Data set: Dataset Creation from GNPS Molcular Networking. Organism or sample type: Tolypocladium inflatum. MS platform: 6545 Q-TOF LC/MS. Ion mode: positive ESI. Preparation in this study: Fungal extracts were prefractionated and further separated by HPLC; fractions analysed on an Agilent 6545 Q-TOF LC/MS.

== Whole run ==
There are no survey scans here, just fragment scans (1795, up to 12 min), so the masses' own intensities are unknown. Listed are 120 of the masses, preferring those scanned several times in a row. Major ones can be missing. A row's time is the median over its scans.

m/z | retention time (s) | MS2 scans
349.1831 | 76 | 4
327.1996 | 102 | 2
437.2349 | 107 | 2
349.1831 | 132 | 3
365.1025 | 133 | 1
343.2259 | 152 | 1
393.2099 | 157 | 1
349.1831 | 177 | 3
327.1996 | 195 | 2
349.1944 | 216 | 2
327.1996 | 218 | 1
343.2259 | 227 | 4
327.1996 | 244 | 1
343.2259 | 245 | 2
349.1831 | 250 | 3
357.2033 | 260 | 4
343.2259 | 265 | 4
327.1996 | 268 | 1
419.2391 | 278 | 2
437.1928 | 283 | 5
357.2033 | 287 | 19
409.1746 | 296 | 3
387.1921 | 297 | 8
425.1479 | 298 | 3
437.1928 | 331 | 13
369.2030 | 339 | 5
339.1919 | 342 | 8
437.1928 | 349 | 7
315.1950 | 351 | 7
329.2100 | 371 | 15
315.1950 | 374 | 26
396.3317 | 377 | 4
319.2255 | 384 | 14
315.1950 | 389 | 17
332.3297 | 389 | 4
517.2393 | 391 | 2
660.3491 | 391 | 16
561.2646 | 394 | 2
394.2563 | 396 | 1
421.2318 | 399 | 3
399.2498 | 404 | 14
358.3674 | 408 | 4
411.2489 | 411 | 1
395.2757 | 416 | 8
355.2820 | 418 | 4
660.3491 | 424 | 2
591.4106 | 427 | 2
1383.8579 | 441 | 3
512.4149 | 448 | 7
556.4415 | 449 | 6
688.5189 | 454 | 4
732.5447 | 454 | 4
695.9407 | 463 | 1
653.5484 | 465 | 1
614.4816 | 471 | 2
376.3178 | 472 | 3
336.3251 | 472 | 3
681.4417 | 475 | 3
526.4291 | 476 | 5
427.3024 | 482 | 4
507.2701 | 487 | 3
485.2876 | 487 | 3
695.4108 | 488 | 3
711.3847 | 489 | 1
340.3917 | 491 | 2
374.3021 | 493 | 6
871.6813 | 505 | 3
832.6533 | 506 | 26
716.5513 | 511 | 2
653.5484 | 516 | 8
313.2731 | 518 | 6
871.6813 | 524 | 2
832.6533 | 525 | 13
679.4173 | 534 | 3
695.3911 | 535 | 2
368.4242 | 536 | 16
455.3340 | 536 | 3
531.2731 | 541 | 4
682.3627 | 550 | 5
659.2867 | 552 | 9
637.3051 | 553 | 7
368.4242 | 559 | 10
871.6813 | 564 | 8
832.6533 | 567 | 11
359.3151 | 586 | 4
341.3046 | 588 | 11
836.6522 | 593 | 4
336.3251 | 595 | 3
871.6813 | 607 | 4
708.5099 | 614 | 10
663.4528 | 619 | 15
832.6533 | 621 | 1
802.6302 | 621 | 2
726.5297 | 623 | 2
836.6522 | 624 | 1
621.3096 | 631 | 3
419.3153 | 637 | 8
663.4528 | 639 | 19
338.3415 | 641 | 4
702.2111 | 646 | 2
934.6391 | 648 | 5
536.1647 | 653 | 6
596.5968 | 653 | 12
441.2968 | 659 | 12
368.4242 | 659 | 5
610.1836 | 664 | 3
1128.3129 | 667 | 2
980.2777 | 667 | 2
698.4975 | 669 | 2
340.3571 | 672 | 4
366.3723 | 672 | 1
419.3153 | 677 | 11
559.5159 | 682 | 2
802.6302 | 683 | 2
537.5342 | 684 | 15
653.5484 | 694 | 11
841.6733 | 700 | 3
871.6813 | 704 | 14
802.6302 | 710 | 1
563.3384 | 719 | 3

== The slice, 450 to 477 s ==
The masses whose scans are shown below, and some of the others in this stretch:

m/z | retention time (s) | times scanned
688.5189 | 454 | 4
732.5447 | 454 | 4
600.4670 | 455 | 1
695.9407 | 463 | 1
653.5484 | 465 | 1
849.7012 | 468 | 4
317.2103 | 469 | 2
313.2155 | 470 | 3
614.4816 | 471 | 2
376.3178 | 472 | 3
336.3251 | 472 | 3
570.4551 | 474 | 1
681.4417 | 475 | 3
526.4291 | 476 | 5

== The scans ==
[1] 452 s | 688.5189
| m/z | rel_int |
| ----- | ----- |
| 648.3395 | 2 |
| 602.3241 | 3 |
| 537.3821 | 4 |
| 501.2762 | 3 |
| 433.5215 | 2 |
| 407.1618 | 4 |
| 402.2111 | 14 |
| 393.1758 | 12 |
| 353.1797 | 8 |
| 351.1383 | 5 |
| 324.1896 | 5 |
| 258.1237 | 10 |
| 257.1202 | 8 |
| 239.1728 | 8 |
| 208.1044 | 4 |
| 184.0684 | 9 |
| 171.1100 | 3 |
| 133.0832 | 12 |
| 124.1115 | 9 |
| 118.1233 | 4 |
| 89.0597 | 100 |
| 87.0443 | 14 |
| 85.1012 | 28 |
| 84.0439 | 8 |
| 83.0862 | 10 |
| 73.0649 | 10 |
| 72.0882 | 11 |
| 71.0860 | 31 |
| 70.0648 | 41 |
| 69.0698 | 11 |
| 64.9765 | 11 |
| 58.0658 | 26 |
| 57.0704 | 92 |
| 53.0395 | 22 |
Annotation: Best ion formula, uncertain: C34H74NO12+. (p = 0.83) Class: Organooxygen compounds.

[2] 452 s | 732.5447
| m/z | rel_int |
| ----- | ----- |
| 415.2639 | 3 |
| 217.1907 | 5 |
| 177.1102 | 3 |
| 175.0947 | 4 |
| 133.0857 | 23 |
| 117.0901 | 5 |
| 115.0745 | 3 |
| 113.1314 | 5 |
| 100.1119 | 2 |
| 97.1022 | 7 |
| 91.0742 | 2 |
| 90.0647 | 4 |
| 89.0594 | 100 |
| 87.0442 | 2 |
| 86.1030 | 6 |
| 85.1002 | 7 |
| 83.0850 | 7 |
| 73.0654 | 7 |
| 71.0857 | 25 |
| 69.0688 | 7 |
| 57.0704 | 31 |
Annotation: Ion C36H78NO13+, likely [M+NH4]+ of C36H74O13; structure open. (p = 0.89). Class: Organooxygen compounds.
Candidates for C36H74O13 [M+NH4]+, with the chance of each:
- CCCCCCCCCCCCOCCOCCOCCOCCOCCOCCOCCOCCOCCOCCOCCOCCO, p=0.46
- none of these, p=0.54

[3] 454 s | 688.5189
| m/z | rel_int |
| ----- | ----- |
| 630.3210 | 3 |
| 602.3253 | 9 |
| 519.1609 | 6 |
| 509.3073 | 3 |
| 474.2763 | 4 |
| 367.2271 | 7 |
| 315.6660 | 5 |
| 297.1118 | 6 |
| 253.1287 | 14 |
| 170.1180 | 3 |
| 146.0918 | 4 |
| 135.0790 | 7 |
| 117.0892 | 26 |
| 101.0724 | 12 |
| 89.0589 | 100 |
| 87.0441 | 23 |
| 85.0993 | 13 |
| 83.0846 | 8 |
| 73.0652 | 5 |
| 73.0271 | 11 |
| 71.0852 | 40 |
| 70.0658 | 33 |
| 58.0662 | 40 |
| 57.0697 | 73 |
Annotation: Best ion formula, uncertain: C34H74NO12+. (p = 0.81) Class: Organooxygen compounds.

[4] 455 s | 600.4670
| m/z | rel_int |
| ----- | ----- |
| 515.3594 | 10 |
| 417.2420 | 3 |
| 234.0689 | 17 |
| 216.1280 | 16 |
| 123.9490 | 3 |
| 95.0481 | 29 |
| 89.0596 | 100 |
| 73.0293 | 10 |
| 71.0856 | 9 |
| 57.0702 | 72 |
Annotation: Tentatively Polidocanol, CCCCCCCCCCCCOCCOCCOCCOCCOCCOCCOCCOCCOCCO or a related isomer (C30H62O10, [M+NH4]+). (p = 0.56) Class: Organooxygen compounds.

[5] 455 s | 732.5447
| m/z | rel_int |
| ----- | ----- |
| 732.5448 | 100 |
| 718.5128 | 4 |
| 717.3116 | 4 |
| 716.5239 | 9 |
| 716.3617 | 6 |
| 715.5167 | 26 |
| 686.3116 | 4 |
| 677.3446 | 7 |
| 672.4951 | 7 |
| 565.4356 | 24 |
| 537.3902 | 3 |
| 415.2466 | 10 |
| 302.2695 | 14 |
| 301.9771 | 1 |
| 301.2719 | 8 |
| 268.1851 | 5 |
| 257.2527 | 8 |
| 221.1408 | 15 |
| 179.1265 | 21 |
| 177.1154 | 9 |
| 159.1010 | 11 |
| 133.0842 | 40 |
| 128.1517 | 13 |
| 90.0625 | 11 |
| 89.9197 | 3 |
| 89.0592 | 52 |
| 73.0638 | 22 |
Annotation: Precursor loses NH3 to 715.5167. Best ion formula, uncertain: C36H78NO13+. (p = 0.81) Class: Organooxygen compounds.

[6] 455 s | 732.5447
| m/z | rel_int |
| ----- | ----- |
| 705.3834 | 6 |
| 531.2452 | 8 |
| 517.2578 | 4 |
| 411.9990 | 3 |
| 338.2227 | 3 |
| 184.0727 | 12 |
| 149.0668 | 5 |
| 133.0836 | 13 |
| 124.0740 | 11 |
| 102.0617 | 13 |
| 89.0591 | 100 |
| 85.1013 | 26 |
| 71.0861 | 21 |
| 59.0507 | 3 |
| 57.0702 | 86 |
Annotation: Tentatively CCCCCCCCCCCCOCCOCCOCCOCCOCCOCCOCCOCCOCCOCCOCCOCCO or a related isomer (C36H74O13, [M+NH4]+). (p = 0.52) Class: Organooxygen compounds.

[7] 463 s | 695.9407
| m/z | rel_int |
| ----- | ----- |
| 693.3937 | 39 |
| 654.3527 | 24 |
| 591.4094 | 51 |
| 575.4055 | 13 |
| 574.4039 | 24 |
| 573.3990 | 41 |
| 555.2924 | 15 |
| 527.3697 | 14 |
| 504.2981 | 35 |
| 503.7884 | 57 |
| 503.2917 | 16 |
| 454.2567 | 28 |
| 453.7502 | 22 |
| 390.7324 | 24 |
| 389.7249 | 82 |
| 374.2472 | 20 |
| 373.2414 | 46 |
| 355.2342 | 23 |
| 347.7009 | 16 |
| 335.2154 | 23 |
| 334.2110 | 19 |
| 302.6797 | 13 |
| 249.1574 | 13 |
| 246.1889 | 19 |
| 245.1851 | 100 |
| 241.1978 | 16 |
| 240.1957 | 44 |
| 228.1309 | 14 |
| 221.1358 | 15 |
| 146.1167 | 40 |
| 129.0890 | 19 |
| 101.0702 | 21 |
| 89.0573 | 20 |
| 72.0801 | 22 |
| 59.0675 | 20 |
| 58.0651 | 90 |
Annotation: Small ions: 101.0702 C4H9N2O+, 72.0801 C4H10N+, 58.0651 C3H8N+.

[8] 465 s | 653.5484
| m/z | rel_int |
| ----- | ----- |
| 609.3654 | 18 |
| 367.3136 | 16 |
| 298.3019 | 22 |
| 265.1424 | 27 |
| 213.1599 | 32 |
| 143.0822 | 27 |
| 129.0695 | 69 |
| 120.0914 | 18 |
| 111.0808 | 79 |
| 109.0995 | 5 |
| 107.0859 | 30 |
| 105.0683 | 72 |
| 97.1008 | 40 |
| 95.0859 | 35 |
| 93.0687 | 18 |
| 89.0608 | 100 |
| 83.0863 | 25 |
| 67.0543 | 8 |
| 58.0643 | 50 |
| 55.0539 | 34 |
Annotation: Small ions: 129.0695 C10H9+, 111.0808 C7H11O+, 97.1008 C7H13+, 95.0859 C7H11+, 58.0643 C3H8N+.

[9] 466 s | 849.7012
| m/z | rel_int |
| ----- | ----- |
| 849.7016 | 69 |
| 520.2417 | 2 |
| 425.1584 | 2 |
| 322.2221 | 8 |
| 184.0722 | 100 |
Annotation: Likely the lipid PC 39:0 (C47H94NO8P, [M+NH4]+). (p = 0.72)

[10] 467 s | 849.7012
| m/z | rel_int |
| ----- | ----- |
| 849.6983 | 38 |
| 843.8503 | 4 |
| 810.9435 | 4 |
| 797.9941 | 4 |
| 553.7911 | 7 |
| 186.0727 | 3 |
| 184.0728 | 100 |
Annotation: Likely the lipid PC 39:0 (C47H94NO8P, [M+NH4]+). (p = 0.75)

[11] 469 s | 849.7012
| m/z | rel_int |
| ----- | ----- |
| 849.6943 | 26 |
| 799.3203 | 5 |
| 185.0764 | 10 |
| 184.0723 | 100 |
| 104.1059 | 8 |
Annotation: Ion formula C47H98N2O8P+; adduct and structure open. (p = 0.94) Class: Glycerophospholipids. This scan alone may not settle the call.

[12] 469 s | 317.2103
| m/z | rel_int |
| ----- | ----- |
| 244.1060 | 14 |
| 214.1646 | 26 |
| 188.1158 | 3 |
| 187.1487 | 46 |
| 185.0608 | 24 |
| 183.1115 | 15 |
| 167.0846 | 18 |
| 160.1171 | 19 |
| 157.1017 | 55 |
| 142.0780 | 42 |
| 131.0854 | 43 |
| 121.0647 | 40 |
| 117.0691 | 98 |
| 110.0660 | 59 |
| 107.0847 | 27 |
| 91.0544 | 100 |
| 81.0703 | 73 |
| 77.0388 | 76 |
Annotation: Ion C20H29O3+, likely [M+H]+ of C20H28O3; structure open. (p = 0.71)

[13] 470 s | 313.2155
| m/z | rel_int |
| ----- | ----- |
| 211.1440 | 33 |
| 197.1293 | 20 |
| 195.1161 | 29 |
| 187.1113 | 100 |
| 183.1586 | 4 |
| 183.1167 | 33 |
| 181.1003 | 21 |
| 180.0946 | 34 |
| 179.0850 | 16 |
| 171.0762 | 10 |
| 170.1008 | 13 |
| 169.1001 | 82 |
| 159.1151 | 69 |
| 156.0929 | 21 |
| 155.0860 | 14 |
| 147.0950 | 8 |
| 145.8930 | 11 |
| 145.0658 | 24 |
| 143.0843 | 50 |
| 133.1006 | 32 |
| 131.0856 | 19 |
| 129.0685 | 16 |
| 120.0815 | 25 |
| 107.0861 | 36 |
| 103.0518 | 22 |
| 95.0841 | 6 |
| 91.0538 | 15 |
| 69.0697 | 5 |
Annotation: Small ions: 133.1006 C10H13+, 131.0856 C10H11+, 120.0815 C8H10N+, 107.0861 C8H11+, 91.0538 C7H7+. Commonly read as 120.0815 (phenylalanine immonium), 91.0538 (benzyl or tropylium), though other structures fit.

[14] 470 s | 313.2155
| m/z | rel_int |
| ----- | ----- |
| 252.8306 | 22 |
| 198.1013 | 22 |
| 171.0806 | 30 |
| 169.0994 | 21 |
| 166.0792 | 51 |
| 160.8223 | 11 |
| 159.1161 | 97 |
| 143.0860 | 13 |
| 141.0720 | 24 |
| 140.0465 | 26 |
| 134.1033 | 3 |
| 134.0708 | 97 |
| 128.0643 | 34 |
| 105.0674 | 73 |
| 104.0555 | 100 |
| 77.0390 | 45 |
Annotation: Ion C21H29O2+, likely [M+H]+ of C21H28O2; structure open. Much of the strong signal is not assigned to this ion.

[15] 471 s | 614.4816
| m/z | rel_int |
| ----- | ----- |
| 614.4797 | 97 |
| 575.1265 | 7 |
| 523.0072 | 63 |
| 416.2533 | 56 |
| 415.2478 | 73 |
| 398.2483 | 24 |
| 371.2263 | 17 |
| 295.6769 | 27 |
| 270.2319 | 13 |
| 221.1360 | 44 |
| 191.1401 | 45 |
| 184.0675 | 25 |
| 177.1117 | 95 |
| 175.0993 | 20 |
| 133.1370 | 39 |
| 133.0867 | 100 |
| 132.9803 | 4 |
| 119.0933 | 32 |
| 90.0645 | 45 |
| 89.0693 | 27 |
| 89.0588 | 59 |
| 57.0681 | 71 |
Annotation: Best ion formula, uncertain: C31H68NO10+.

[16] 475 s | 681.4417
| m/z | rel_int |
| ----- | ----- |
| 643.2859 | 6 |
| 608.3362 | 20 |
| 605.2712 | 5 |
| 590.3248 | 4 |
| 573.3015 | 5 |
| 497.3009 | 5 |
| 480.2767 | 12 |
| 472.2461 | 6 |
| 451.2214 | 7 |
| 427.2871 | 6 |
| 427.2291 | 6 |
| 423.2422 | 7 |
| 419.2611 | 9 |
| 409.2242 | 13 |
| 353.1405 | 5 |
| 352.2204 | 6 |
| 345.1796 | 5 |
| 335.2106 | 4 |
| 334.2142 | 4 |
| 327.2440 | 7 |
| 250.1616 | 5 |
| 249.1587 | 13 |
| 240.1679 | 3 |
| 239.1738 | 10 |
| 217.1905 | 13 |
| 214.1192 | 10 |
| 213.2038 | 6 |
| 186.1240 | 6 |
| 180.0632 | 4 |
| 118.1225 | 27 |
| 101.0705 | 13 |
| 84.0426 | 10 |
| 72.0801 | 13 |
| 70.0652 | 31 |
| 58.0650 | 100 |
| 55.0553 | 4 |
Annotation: Small ions: 118.1225 C6H16NO+, 101.0705 C4H9N2O+, 72.0801 C4H10N+, 70.0652 C4H8N+, 58.0650 C3H8N+. Commonly read as 70.0652 (proline immonium), though other structures fit.

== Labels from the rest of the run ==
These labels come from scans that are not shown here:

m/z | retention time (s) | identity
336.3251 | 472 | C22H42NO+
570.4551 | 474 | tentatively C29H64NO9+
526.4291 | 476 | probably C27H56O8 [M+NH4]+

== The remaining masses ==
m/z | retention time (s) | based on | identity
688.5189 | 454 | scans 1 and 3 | tentatively C34H74NO12+
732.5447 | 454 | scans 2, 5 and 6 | tentatively CCCCCCCCCCCCOCCOCCOCCOCCOCCOCCOCCOCCOCCOCCOCCOCCO or an isomer, C36H74O13 [M+NH4]+, usually a lab contaminant
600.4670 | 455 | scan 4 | tentatively Polidocanol or an isomer, C30H62O10 [M+NH4]+, usually a lab contaminant
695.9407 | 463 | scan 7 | not assigned
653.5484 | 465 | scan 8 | not assigned
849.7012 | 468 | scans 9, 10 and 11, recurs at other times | likely PC 39:0, C47H94NO8P [M+NH4]+ (perhaps background, or a peak's tail)
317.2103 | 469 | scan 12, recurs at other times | probably C20H28O3 [M+H]+ (perhaps background, or a peak's tail)
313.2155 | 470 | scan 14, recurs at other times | probably C21H28O2 [M+H]+ (the spectrum may be mixed) (perhaps background, or a peak's tail)
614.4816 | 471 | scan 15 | tentatively C31H68NO10+
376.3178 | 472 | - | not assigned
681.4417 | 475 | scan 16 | not assigned